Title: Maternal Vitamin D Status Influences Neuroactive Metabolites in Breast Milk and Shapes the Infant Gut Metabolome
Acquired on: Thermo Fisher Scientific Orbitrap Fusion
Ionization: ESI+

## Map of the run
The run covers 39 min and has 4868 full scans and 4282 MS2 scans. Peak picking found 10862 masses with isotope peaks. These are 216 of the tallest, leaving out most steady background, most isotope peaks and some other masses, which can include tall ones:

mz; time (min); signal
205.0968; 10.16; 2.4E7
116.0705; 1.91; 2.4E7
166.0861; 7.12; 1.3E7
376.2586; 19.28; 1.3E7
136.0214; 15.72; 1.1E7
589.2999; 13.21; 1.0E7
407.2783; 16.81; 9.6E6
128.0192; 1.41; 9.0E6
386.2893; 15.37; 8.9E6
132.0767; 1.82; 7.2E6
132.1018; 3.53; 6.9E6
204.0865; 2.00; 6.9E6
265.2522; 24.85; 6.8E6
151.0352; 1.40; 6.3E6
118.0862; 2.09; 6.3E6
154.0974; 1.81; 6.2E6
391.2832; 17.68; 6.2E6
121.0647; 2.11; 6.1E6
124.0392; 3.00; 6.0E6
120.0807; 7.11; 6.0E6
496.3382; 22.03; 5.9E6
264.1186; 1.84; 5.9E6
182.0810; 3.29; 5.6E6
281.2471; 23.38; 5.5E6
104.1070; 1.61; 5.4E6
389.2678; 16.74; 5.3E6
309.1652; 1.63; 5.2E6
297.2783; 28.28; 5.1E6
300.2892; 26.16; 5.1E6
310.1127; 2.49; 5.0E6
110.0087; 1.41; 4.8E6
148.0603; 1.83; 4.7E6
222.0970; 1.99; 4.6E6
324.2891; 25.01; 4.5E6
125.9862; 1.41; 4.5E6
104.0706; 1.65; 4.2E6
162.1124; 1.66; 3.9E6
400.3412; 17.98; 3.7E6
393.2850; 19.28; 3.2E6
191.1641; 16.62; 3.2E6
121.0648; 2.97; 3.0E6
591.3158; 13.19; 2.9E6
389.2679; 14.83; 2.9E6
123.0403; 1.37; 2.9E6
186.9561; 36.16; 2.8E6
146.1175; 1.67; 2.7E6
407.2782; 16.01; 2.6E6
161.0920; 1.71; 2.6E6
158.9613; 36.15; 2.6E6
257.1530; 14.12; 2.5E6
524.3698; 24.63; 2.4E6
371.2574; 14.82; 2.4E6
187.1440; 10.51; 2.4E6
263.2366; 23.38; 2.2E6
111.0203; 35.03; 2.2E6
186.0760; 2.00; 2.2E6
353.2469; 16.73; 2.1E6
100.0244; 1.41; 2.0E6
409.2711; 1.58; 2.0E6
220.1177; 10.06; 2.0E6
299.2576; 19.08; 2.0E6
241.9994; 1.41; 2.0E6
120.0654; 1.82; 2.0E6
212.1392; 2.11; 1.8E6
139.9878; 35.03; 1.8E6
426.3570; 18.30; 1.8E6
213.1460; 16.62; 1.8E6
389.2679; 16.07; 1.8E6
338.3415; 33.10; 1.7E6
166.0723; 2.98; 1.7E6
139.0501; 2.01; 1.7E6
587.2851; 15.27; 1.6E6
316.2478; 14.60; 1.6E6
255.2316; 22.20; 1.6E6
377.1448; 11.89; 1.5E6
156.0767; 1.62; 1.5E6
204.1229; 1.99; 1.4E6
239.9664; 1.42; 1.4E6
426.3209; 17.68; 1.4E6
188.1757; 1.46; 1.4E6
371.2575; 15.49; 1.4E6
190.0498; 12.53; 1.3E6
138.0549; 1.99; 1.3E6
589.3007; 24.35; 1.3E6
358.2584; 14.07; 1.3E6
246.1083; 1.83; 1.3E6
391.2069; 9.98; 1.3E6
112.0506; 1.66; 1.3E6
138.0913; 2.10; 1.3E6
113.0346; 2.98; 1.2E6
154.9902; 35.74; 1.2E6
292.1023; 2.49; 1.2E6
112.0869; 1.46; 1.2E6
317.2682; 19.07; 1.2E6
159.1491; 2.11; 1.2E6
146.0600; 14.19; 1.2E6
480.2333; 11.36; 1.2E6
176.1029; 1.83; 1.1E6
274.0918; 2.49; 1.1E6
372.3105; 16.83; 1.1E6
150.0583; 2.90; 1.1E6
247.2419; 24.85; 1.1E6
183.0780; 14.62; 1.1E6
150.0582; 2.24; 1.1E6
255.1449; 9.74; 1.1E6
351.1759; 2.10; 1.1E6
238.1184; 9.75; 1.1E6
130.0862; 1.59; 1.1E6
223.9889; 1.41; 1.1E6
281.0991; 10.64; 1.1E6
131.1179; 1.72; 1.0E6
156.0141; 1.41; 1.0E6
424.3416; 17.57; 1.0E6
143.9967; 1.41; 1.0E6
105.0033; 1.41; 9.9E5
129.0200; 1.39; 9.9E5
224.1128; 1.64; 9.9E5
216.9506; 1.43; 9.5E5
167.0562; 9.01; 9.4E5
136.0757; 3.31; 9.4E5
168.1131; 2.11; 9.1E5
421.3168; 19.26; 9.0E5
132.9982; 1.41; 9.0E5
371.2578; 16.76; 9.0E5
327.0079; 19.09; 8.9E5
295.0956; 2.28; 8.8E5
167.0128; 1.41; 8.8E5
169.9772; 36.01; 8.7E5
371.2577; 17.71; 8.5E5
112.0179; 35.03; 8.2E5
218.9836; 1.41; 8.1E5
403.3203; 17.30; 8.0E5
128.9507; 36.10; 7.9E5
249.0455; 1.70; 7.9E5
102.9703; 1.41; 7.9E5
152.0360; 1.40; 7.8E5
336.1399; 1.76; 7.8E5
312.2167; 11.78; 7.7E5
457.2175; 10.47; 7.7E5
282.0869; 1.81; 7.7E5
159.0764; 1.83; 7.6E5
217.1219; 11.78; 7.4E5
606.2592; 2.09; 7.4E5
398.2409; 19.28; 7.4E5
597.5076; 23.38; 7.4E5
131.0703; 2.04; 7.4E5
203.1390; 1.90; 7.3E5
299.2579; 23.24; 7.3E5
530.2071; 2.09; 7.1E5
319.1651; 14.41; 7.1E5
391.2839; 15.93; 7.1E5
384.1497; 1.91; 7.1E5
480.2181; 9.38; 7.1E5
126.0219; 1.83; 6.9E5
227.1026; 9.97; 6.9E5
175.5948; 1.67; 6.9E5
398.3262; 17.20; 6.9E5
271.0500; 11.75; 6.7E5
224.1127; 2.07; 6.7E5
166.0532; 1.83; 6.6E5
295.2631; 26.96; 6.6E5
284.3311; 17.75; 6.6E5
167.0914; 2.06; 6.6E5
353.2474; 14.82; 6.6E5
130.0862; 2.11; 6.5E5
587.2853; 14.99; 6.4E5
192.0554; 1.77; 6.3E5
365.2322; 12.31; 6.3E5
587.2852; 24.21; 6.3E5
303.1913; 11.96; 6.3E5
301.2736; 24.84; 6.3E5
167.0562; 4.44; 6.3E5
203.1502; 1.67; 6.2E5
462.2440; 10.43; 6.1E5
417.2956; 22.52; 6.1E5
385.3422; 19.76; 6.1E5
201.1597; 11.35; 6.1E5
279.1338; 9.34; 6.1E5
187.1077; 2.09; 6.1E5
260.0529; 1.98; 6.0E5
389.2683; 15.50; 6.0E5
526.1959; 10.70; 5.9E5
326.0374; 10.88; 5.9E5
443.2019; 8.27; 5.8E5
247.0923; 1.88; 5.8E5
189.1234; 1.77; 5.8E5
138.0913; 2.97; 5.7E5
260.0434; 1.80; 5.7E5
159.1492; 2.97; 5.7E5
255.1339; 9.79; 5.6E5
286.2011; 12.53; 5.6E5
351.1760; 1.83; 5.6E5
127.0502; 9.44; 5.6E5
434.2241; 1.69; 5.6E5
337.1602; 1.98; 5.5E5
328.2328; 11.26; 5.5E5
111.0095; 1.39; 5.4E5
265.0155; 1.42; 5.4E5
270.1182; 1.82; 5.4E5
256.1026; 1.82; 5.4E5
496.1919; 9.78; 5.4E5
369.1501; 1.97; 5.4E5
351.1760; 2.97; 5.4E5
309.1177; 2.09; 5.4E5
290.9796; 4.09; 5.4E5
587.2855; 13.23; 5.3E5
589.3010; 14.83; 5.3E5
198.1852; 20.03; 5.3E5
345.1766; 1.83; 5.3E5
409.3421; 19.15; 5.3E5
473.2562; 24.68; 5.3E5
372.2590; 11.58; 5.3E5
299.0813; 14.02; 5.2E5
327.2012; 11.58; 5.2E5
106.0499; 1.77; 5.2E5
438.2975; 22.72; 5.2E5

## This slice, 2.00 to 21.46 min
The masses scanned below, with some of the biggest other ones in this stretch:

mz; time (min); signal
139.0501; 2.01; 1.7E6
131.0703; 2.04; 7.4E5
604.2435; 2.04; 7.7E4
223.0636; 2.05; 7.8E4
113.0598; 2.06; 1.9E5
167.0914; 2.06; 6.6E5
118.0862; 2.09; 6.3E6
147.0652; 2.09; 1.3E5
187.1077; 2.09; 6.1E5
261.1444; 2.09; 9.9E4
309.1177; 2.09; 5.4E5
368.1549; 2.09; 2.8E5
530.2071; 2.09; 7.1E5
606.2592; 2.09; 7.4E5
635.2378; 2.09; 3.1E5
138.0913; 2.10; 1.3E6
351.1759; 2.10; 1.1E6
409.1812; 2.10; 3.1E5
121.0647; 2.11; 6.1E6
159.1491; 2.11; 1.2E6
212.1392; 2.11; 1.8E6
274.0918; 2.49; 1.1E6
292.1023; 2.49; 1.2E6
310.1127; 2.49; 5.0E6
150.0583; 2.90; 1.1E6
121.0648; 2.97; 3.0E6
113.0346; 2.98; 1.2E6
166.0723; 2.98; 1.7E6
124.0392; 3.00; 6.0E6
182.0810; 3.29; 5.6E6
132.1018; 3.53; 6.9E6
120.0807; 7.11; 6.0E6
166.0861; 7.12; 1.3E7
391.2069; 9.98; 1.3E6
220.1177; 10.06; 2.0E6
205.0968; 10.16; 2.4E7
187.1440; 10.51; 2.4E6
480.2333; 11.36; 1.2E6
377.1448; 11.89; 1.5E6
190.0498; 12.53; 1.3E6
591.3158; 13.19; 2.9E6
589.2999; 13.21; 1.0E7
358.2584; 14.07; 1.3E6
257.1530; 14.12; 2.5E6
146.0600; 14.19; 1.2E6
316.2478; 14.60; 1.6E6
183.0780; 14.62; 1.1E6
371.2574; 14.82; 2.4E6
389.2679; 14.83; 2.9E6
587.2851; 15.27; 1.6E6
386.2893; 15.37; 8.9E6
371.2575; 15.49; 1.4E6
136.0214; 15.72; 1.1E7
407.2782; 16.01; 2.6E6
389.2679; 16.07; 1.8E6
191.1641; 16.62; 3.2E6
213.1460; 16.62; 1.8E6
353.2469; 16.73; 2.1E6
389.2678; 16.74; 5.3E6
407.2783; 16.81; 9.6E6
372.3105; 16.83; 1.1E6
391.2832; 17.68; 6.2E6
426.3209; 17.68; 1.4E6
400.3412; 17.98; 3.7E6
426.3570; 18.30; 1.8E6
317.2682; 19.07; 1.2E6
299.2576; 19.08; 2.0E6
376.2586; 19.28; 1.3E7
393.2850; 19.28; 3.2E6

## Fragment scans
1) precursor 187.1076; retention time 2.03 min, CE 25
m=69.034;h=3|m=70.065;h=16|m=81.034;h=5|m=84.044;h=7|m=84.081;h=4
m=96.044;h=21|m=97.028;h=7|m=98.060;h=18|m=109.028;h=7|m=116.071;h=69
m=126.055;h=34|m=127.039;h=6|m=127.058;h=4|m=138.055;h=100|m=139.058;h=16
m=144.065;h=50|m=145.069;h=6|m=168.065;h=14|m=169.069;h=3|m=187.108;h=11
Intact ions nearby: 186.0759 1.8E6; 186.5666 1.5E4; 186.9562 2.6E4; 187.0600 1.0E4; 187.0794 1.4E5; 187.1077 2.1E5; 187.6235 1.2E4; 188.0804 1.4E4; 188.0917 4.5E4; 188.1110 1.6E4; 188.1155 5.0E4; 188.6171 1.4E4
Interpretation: Likely formula C8H14N2O3 ([M+H]+, ion C8H15N2O3+). (p = 0.70) The spectrum may be mixed.
Peak formulas, by exact mass:
70.065 = C4H8N+ (loss of C4H7NO3)
81.034 = C5H5O+ (loss of C3H10N2O2)
84.044 = C4H6NO+ (loss of C4H9NO2)
96.044 = C5H6NO+ (loss of C3H9NO2)
97.028 = C5H5O2+ (loss of C3H10N2O)
98.060 = C5H8NO+ (loss of C3H7NO2)
109.028 = C6H5O2+
116.071 = C5H10NO2+ (loss of C3H5NO)
126.055 = C6H8NO2+ (loss of C2H7NO)
127.039 = C6H7O3+ (loss of C2H8N2)
138.055 = C7H8NO2+
144.065 = C6H10NO3+ (loss of C2H5N)
187.108 = precursor
Structure candidates for C8H14N2O3 [M+H]+, most likely first:
Alanyl-proline, CC(N)C(=O)N1CCCC1C(=O)O, p=0.34
not listed, p=0.66

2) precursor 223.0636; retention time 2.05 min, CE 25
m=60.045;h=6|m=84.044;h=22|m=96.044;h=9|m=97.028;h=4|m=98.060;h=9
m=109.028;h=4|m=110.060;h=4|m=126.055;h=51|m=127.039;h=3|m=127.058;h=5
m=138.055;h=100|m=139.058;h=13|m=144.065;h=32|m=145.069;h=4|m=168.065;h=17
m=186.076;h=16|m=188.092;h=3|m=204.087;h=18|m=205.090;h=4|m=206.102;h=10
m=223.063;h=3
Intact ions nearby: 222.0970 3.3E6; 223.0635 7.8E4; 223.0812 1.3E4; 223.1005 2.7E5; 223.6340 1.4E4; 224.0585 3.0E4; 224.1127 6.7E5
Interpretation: Low-mass fragments fit 144.065 C6H10NO3+, 96.044 C5H6NO+, 84.044 C4H6NO+. Formula: undetermined. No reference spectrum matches. The spectrum may be mixed.

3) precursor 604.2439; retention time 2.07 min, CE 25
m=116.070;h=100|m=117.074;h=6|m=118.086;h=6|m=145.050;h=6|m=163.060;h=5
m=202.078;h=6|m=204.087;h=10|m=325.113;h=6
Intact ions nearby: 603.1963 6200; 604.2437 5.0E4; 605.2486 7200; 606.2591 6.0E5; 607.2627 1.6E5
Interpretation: The ion is best explained as C23H42NO17+.
Peak formulas, by exact mass:
116.070 = C5H10NO2+
118.086 = C5H12NO2+
145.050 = C6H9O4+
163.060 = C6H11O5+
204.087 = C8H14NO5+
325.113 = C12H21O10+

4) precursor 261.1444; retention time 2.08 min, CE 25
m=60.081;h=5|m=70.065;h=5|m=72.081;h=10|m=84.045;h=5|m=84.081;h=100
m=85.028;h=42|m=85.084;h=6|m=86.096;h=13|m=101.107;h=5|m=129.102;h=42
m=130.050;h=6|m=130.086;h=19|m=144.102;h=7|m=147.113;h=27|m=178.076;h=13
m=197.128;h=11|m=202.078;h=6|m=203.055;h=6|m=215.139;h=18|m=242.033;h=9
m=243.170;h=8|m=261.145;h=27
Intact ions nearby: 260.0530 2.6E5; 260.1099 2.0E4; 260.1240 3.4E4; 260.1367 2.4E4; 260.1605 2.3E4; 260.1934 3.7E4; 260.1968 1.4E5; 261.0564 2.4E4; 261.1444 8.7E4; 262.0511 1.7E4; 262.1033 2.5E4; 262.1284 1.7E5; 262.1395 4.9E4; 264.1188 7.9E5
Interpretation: The ion is C11H21N2O5+. (p = 0.99). Class: Carboxylic acids and derivatives.
Peak formulas, by exact mass:
60.081 = C3H10N+
70.065 = C4H8N+ (loss of C7H13NO5)
72.081 = C4H10N+ (loss of C7H11NO5)
84.045 = C4H6NO+ (loss of C7H15NO4)
84.081 = C5H10N+ (loss of C6H11NO5)
85.028 = C4H5O2+ (loss of C7H16N2O3)
86.096 = C5H12N+ (loss of C6H9NO5)
101.107 = C5H13N2+ (loss of C6H8O5)
129.102 = C6H13N2O+ (loss of C5H8O4)
130.050 = C5H8NO3+ (loss of C6H13NO2)
130.086 = C6H12NO2+ (loss of C5H9NO3)
144.102 = C7H14NO2+ (loss of C4H7NO3)
147.113 = C6H15N2O2+ (loss of C5H6O3)
197.128 = C10H17N2O2+ (loss of CH2O2 + H2O)
215.139 = C10H19N2O3+ (loss of CH2O2)
261.145 = precursor

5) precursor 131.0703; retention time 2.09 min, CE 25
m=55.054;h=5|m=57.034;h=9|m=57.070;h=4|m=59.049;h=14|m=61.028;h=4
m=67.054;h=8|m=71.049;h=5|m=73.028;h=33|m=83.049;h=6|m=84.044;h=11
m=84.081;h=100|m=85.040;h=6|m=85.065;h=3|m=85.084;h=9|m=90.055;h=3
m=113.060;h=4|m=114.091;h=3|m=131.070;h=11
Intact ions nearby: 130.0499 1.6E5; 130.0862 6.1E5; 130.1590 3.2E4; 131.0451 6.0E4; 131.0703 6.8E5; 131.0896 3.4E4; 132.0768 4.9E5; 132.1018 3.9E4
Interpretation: Low-mass fragments fit 85.040 C3H5N2O+, 84.044 C4H6NO+, 83.049 C5H7O+, 73.028 C3H5O2+, 71.049 C4H7O+, 67.054 C5H7+, 59.049 C3H7O+, 57.034 C3H5O+. Formula: undetermined. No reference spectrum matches.

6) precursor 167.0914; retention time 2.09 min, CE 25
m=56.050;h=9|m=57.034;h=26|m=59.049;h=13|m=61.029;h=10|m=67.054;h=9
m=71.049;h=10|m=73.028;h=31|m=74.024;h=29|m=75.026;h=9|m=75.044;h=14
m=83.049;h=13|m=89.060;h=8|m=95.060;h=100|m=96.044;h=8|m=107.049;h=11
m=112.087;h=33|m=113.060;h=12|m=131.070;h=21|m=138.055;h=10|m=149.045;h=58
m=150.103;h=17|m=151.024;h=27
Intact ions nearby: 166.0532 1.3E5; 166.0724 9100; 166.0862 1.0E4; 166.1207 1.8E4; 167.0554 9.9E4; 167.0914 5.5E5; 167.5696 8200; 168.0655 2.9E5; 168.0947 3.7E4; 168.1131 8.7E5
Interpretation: Tentative composition C6H15O5+. Much of the strong signal is not assigned to this ion.

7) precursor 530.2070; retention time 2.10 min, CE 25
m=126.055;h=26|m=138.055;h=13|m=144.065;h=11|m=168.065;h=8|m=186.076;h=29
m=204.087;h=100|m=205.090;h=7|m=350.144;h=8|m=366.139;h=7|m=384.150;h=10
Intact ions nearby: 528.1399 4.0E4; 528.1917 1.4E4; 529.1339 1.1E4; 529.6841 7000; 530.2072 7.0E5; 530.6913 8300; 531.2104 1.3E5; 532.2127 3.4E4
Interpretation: Likely formula C20H35NO15 ([M+H]+, ion C20H36NO15+). (p = 0.95).
Peak formulas, by exact mass:
126.055 = C6H8NO2+
138.055 = C7H8NO2+
144.065 = C6H10NO3+
168.065 = C8H10NO3+
186.076 = C8H12NO4+
204.087 = C8H14NO5+
350.144 = C14H24NO9+ (loss of C6H12O6)
366.139 = C14H24NO10+ (loss of C6H12O5)
384.150 = C14H26NO11+ (loss of C6H10O4)
Structure candidates for C20H35NO15 [M+H]+, most likely first:
Glycan A-Trisaccharide, CC(=O)NC1C(OC2C(O)C(CO)OC(O)C2OC2OC(C)C(O)C(O)C2O)OC(CO)C(O)C1O, p=0.21
globo-H, CC(=O)NC1C(O)OC(CO)C(O)C1OC1OC(CO)C(O)C(O)C1OC1OC(C)C(O)C(O)C1O, p=0.10
Glycan Le-X Trisaccharide, CC(=O)NC1C(O)OC(CO)C(OC2OC(CO)C(O)C(O)C2O)C1OC1OC(C)C(O)C(O)C1O, p=0.05
Glycan Le-A Trisaccharide, CC(=O)NC1C(O)OC(CO)C(OC2OC(C)C(O)C(O)C2O)C1OC1OC(CO)C(O)C(O)C1O, p=0.04
not listed, p=0.60

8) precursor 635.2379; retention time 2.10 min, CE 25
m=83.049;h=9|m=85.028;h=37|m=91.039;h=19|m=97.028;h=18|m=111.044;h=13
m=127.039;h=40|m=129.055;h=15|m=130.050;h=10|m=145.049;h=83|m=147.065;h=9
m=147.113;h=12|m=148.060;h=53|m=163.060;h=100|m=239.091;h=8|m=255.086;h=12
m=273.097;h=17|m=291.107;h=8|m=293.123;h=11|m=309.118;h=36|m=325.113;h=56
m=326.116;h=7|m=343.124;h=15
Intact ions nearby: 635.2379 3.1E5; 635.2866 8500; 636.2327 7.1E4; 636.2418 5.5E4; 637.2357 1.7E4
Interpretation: Likely formula C24H42O19 ([M+H]+, ion C24H43O19+). (p = 0.77).
Peak formulas, by exact mass:
83.049 = C5H7O+
85.028 = C4H5O2+
91.039 = C3H7O3+
97.028 = C5H5O2+
111.044 = C6H7O2+
127.039 = C6H7O3+
129.055 = C6H9O3+
145.049 = C6H9O4+
147.065 = C6H11O4+
163.060 = C6H11O5+
239.091 = C12H15O5+
255.086 = C12H15O6+
273.097 = C12H17O7+
291.107 = C12H19O8+
293.123 = C12H21O8+
309.118 = C12H21O9+
325.113 = C12H21O10+
343.124 = C12H23O11+

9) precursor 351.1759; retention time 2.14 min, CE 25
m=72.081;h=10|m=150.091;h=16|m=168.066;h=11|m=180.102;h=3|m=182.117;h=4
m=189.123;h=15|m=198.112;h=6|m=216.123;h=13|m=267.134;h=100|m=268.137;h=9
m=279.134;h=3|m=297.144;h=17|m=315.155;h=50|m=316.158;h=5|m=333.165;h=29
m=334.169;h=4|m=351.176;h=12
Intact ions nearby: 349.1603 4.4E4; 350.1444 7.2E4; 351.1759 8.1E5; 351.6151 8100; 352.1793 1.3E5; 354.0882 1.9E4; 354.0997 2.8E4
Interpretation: Likely formula C14H26N2O8 ([M+H]+, ion C14H27N2O8+). (p = 0.96).
Peak formulas, by exact mass:
72.081 = C4H10N+
150.091 = C9H12NO+
168.066 = C8H10NO3+
182.117 = C10H16NO2+ (loss of C4H11NO6)
189.123 = C8H17N2O3+ (loss of C6H10O5)
198.112 = C10H16NO3+ (loss of C4H11NO5)
216.123 = C10H18NO4+ (loss of C4H9NO4)
267.134 = C13H19N2O4+
297.144 = C14H21N2O5+ (loss of 3 H2O)
315.155 = C14H23N2O6+ (loss of 2 H2O)
333.165 = C14H25N2O7+ (loss of H2O)
351.176 = precursor

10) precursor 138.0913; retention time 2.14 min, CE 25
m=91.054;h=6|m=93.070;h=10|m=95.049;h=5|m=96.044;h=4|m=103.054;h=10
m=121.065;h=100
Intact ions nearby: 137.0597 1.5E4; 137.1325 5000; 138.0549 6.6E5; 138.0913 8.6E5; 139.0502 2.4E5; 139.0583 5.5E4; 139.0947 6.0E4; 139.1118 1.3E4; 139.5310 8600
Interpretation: The ion is C8H12NO+. (p = 1.00). Class: Benzene and substituted derivatives.
Peak formulas, by exact mass:
91.054 = C7H7+ (loss of CH5NO)
93.070 = C7H9+ (loss of CH3NO)
95.049 = C6H7O+ (loss of C2H5N)
103.054 = C8H7+ (loss of H2O + NH3)
121.065 = C8H9O+ (loss of NH3)

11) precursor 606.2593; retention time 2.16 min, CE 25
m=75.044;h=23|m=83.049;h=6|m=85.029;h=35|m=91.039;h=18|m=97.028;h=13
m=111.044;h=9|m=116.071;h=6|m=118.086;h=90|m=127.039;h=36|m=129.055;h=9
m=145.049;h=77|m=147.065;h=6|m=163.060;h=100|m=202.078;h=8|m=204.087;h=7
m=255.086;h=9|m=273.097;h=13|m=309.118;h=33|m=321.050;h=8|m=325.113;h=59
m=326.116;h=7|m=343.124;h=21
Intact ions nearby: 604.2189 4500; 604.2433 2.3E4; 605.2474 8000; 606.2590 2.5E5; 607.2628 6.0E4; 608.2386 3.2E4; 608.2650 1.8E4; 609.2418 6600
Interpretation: Tentative composition C23H44NO17+. (p = 0.50).
Peak formulas, by exact mass:
75.044 = C3H7O2+
83.049 = C5H7O+
85.029 = C4H5O2+
91.039 = C3H7O3+
97.028 = C5H5O2+
111.044 = C6H7O2+
116.071 = C5H10NO2+
118.086 = C5H12NO2+
127.039 = C6H7O3+
129.055 = C6H9O3+
145.049 = C6H9O4+
147.065 = C6H11O4+
163.060 = C6H11O5+
204.087 = C8H14NO5+
255.086 = C12H15O6+
273.097 = C12H17O7+
309.118 = C12H21O9+
325.113 = C12H21O10+
343.124 = C12H23O11+

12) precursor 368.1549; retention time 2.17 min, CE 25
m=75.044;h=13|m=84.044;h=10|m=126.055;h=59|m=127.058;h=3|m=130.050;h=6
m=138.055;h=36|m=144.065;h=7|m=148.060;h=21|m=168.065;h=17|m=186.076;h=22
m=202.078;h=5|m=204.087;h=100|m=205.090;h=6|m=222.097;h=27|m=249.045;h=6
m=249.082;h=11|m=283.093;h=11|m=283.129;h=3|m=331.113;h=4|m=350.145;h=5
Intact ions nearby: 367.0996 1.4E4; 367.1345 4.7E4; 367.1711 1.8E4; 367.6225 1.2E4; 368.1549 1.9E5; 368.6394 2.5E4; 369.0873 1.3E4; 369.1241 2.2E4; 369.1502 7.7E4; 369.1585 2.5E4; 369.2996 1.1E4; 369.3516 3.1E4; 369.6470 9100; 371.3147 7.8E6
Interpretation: Likely formula C14H25NO10 ([M+H]+, ion C14H26NO10+). (p = 0.96).
Peak formulas, by exact mass:
75.044 = C3H7O2+
84.044 = C4H6NO+
126.055 = C6H8NO2+
130.050 = C5H8NO3+
138.055 = C7H8NO2+
144.065 = C6H10NO3+
148.060 = C5H10NO4+
168.065 = C8H10NO3+
186.076 = C8H12NO4+ (loss of C6H14O6)
204.087 = C8H14NO5+ (loss of C6H12O5)
222.097 = C8H16NO6+ (loss of C6H10O4)
350.145 = C14H24NO9+ (loss of H2O)
Structure candidates for C14H25NO10 [M+H]+, most likely first:
CC(=O)NC1C(O)OC(CO)C(O)C1OC1OC(C)C(O)C(O)C1O, p=0.10
alpha-Fucp-(1->4)-GlcpNAc, CC(=O)NC1C(O)OC(CO)C(OC2OC(C)C(O)C(O)C2O)C1O, p=0.07
not listed, p=0.83

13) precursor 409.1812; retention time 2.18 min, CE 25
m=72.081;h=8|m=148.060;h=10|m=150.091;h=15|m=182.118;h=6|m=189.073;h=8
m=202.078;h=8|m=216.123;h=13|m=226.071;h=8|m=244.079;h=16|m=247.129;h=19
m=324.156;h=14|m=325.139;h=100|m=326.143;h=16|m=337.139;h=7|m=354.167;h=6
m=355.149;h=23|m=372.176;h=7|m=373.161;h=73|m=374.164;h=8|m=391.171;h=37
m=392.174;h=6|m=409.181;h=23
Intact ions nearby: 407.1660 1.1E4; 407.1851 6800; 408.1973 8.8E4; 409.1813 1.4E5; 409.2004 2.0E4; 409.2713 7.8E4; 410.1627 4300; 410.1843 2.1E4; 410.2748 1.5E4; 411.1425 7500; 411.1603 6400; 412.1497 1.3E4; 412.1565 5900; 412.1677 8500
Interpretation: Likely formula C16H28N2O10 ([M+H]+, ion C16H29N2O10+). (p = 0.93). Class: Carboxylic acids and derivatives.
Peak formulas, by exact mass:
72.081 = C4H10N+
148.060 = C5H10NO4+
150.091 = C9H12NO+
182.118 = C10H16NO2+
216.123 = C10H18NO4+ (loss of C6H11NO6)
247.129 = C10H19N2O5+ (loss of C6H10O5)
325.139 = C15H21N2O6+
337.139 = C16H21N2O6+
355.149 = C16H23N2O7+ (loss of 3 H2O)
373.161 = C16H25N2O8+ (loss of 2 H2O)
391.171 = C16H27N2O9+ (loss of H2O)
409.181 = precursor
Structure candidates for C16H28N2O10 [M+H]+, most likely first:
N-(1-deoxyfructos-1-yl)-valyl-glutamate, CC(C)C(NCC1(O)OCC(O)C(O)C1O)C(=O)NC(CCC(=O)O)C(=O)O, p=0.11
N-(1-deoxyfructos-1-yl)-isoleucyl-aspartate, CCC(C)C(NCC1(O)OCC(O)C(O)C1O)C(=O)NC(CC(=O)O)C(=O)O, p=0.03
CC(C)C(NCC(=O)C(O)C(O)C(O)CO)C(=O)NC(CCC(=O)O)C(=O)O (in silico), p=0.03
not listed, p=0.83

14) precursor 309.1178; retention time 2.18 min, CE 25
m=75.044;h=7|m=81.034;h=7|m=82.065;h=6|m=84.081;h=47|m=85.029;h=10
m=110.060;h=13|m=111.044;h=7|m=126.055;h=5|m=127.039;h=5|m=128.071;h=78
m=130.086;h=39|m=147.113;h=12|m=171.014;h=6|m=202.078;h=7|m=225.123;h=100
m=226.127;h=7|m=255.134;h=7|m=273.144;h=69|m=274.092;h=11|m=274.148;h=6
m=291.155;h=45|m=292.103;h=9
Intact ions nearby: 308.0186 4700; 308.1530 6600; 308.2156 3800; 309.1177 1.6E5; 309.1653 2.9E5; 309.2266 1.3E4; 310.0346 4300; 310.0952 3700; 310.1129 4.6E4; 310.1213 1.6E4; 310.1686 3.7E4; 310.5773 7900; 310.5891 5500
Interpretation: Elutes with scan 8, which has this ion among its fragments, so it may be a piece formed before the scan. Without that clue: Low-mass fragments fit 147.113 C6H15N2O2+, 130.086 C6H12NO2+, 128.071 C6H10NO2+, 127.039 C6H7O3+, 111.044 C6H7O2+, 110.060 C6H8NO+, 85.029 C4H5O2+, 84.081 C5H10N+, 82.065 C5H8N+, 81.034 C5H5O+, 75.044 C3H7O2+. Formula: undetermined. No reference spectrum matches. The spectrum may be mixed.

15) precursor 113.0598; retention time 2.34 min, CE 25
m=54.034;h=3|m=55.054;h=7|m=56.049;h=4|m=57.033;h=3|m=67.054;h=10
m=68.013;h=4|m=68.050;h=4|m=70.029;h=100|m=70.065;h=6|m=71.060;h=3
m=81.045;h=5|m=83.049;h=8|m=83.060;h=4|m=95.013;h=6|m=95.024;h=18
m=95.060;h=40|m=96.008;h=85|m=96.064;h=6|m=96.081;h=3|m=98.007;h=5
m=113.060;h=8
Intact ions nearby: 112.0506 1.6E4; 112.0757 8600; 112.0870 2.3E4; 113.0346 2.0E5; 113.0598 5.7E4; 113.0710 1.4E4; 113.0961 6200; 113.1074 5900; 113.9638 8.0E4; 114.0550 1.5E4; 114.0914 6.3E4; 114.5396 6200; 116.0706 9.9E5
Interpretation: This mass peaks at the same time as that of scan 6, whose fragments include this mass, so it may be a piece formed before the scan. Going by this scan only: Tentative composition C6H9O2+. This spectrum alone may not be enough to confirm it. The spectrum may be mixed.

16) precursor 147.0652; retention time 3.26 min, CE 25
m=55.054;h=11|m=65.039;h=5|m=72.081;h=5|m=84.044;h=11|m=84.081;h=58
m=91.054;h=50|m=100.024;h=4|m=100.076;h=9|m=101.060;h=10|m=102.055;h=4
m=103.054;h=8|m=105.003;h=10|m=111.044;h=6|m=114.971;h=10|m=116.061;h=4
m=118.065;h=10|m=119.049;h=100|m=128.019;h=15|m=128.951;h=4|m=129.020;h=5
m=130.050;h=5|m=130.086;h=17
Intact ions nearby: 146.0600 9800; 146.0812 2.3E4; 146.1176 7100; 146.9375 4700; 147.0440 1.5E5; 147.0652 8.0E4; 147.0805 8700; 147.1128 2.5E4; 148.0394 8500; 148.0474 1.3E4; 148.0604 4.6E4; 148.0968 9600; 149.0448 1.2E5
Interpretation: Low-mass fragments fit 101.060 C5H9O2+, 84.081 C5H10N+, 84.044 C4H6NO+, 55.054 C4H7+. Formula: undetermined. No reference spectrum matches. The spectrum may be mixed.

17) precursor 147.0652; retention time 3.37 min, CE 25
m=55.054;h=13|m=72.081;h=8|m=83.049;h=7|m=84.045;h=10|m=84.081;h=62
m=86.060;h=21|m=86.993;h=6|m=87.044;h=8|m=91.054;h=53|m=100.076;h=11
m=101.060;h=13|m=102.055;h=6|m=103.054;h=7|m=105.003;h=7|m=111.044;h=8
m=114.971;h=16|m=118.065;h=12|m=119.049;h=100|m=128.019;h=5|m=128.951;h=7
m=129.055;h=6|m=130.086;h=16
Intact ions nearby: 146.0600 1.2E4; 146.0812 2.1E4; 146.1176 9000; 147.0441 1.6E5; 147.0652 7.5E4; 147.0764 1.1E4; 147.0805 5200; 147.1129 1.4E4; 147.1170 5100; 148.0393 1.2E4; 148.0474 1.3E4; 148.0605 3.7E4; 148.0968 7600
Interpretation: Low-mass fragments fit 129.055 C6H9O3+, 102.055 C4H8NO2+, 101.060 C5H9O2+, 87.044 C4H7O2+, 86.060 C4H8NO+, 84.081 C5H10N+, 84.045 C4H6NO+, 83.049 C5H7O+, 55.054 C4H7+. Formula: undetermined. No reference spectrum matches. The spectrum may be mixed.

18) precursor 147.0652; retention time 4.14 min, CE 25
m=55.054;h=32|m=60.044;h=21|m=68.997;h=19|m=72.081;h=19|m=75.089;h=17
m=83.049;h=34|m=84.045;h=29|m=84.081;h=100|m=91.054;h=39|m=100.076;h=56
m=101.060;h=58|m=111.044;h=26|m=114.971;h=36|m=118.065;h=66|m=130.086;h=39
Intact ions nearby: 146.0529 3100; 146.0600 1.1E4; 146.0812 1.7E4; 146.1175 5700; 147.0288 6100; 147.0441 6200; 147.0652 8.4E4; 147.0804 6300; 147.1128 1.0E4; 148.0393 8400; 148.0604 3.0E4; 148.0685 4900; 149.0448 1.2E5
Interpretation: Precursor loses 2 H2O to 111.044, CH2O2 to 101.060, CH2O2 + H2O to 83.049. Low-mass fragments fit 101.060 C5H9O2+, 84.081 C5H10N+, 84.045 C4H6NO+, 83.049 C5H7O+, 55.054 C4H7+. Formula: undetermined. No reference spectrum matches.

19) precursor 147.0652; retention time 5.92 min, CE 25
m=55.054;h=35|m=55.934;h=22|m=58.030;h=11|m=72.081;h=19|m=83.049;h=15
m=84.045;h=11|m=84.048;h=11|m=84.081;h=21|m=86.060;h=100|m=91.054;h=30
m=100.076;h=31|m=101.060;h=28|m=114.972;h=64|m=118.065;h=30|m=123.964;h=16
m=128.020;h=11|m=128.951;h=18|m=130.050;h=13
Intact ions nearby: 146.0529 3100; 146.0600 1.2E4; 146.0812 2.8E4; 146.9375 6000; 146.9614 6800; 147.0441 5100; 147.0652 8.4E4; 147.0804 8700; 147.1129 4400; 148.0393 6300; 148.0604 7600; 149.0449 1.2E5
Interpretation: Precursor loses CH2O2 to 101.060, CH2O2 + H2O to 83.049. Low-mass fragments fit 101.060 C5H9O2+, 86.060 C4H8NO+, 84.081 C5H10N+, 84.045 C4H6NO+, 83.049 C5H7O+, 55.054 C4H7+. Formula: undetermined. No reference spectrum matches.

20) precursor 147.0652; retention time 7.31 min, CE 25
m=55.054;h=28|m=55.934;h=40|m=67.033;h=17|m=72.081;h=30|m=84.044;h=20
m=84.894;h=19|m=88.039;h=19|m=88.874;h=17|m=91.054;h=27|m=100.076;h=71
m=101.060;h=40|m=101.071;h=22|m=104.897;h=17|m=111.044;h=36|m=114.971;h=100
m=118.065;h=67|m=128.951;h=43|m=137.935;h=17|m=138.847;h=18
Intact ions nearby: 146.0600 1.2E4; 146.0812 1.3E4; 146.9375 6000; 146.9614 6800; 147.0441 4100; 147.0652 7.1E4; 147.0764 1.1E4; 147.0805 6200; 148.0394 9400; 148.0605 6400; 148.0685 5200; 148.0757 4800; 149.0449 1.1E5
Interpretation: The ion is C6H11O4+. Much of the strong signal is not assigned to this ion.

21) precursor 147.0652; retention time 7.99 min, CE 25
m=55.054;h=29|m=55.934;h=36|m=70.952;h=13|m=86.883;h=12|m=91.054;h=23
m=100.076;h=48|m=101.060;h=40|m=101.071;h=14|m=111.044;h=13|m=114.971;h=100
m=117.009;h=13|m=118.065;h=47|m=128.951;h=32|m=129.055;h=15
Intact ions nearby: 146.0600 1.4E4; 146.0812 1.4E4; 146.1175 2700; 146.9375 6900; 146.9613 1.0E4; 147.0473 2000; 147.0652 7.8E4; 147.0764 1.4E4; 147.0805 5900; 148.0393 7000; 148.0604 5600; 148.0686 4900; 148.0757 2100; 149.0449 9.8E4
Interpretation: The ion is C6H11O4+. Much of the strong signal is not assigned to this ion.

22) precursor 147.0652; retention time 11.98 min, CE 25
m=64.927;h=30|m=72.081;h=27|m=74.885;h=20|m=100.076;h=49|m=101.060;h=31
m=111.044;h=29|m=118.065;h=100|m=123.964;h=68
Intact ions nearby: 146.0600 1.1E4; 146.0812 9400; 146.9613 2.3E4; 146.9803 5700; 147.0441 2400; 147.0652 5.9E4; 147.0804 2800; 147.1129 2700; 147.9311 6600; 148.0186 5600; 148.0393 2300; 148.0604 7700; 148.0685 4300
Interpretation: The ion is C6H11O4+. Much of the strong signal is not assigned to this ion.

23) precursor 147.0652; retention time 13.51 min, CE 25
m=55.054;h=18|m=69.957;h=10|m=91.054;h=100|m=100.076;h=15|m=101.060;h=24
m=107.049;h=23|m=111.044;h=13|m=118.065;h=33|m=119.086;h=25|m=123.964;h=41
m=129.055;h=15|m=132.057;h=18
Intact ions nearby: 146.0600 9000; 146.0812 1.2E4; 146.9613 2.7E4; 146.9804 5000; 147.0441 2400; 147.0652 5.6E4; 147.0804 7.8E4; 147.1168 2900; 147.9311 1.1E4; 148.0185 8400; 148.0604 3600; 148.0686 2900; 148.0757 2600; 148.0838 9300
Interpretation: Likely formula C6H10O4 ([M+H]+, ion C6H11O4+). Much of the strong signal is not assigned to this ion. The spectrum may be mixed.

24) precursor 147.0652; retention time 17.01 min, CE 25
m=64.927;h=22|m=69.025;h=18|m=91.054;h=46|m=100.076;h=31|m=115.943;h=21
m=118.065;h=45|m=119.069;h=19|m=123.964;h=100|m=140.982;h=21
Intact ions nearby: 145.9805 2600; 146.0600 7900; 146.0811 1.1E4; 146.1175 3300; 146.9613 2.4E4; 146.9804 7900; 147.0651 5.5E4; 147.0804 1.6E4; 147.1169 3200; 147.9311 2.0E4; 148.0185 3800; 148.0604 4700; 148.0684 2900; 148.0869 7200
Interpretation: Likely formula C6H10O4 ([M+H]+, ion C6H11O4+). Much of the strong signal is not assigned to this ion. The spectrum may be mixed.

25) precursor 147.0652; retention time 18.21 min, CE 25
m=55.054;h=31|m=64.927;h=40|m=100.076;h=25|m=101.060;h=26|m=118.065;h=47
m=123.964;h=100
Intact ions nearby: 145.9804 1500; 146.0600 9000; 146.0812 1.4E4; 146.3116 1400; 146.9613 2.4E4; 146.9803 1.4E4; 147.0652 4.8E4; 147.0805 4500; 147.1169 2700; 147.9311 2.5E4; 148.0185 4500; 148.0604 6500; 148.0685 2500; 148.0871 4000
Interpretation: The ion is C6H11O4+. Much of the strong signal is not assigned to this ion. The spectrum may be mixed.

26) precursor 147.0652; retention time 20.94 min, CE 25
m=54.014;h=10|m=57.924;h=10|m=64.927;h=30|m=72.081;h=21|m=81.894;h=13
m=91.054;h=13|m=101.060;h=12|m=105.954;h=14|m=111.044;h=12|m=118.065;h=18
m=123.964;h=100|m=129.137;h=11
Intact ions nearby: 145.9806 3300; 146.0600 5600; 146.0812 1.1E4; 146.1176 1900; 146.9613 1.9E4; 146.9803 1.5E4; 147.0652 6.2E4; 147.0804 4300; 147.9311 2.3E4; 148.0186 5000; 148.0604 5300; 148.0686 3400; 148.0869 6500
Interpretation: The ion is C6H11O4+. Much of the strong signal is not assigned to this ion.

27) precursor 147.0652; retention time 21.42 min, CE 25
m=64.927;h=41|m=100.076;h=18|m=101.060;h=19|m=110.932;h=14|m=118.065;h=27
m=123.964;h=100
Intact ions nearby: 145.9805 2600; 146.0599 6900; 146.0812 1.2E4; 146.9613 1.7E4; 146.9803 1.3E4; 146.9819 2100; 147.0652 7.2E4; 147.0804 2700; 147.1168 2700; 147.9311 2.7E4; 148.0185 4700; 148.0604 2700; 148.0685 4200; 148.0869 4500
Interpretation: The ion is C6H11O4+. Much of the strong signal is not assigned to this ion.

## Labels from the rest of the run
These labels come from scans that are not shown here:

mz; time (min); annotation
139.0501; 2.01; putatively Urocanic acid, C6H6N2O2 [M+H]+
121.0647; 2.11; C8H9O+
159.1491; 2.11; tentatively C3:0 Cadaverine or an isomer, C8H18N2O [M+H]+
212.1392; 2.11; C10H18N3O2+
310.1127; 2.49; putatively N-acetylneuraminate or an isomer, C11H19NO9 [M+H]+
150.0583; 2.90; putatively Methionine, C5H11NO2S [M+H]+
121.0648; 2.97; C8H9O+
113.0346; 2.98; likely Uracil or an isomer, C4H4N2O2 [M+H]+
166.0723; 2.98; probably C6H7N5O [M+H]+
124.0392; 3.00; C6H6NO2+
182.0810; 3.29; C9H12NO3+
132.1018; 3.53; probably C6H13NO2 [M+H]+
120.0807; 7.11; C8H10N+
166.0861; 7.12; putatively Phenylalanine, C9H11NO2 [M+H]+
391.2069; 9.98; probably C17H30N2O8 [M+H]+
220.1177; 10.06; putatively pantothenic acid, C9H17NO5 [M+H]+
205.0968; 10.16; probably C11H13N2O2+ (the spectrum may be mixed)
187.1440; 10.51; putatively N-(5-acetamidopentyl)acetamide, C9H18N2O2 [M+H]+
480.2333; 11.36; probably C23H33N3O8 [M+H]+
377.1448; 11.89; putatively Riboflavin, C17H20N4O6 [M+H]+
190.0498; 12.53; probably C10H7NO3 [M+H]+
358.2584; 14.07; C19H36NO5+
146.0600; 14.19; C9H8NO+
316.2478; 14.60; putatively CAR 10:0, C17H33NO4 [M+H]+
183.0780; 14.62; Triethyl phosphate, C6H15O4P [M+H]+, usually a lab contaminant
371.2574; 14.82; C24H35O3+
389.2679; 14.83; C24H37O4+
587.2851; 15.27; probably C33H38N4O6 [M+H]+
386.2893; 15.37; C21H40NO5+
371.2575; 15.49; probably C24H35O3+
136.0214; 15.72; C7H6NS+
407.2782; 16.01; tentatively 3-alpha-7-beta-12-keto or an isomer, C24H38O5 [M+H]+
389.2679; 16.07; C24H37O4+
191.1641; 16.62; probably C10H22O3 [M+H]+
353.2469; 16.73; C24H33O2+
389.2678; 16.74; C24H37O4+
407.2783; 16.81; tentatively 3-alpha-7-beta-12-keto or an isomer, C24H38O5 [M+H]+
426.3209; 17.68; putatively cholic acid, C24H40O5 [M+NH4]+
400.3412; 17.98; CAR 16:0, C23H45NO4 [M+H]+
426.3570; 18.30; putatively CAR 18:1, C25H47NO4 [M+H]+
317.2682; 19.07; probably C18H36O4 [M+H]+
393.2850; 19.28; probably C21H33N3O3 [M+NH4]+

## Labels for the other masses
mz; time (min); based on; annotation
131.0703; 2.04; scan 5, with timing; probably an in-source fragment of the molecule that gives 167.0914 (tentatively C6H15O5+)
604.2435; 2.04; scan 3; C23H42NO17+
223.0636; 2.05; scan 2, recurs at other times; not assigned (perhaps background, or a peak's tail)
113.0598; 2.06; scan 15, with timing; C6H9O2+, probably an in-source fragment of the molecule that gives 167.0914 (tentatively C6H15O5+)
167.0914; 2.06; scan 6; tentatively C6H15O5+ (the spectrum may be mixed)
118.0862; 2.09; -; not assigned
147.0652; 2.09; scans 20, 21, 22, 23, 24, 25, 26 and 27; probably C6H10O4 [M+H]+ (the spectrum may be mixed)
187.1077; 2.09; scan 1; probably C8H14N2O3 [M+H]+ (the spectrum may be mixed)
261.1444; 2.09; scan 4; C11H21N2O5+
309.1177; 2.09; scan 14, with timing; probably an in-source fragment of the molecule that gives 635.2378 (C24H42O19)
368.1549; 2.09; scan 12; probably C14H25NO10 [M+H]+
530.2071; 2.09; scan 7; probably C20H35NO15 [M+H]+
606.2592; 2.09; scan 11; tentatively C23H44NO17+
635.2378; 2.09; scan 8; probably C24H42O19 [M+H]+
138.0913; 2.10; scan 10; C8H12NO+
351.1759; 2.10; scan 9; probably C14H26N2O8 [M+H]+
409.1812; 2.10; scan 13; probably C16H28N2O10 [M+H]+
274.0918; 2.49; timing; probably [M+H-2H2O]+ of the molecule that gives 310.1127 (putatively N-acetylneuraminate or an isomer)
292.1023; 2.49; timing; probably [M+H-H2O]+ of the molecule that gives 310.1127 (putatively N-acetylneuraminate or an isomer)
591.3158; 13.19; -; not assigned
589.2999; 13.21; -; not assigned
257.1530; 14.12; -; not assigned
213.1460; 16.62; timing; probably [M+Na]+ of the molecule that gives 191.1641 (C10H22O3)
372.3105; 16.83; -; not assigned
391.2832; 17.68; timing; probably [M+H-H2O]+ of the molecule that gives 426.3209 (putatively cholic acid)
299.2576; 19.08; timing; probably [M+H-H2O]+ of the molecule that gives 317.2682 (C18H36O4)
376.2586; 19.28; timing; probably [M+H]+ of the molecule that gives 393.2850 (C21H33N3O3)

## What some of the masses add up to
- At 2.09 min, 2 masses probably come from one molecule, C24H42O19: 635.2378 [M+H]+ and 309.1177 fragment.
- At 2.49 min, 3 masses probably come from one molecule, putatively N-acetylneuraminate or an isomer (C11H19NO9): 310.1127 [M+H]+, 292.1023 [M+H-H2O]+ and 274.0918 [M+H-2H2O]+.
- At 16.62 min, 2 masses probably come from one molecule, C10H22O3: 191.1641 [M+H]+ and 213.1460 [M+Na]+.
- At 17.68 min, 2 masses probably come from one molecule, putatively cholic acid (C24H40O5): 426.3209 [M+NH4]+ and 391.2832 [M+H-H2O]+.
- At 19.07 min, 2 masses probably come from one molecule, C18H36O4: 317.2682 [M+H]+ and 299.2576 [M+H-H2O]+.
- At 19.28 min, 2 masses probably come from one molecule, C21H33N3O3: 393.2850 [M+NH4]+ and 376.2586 [M+H]+.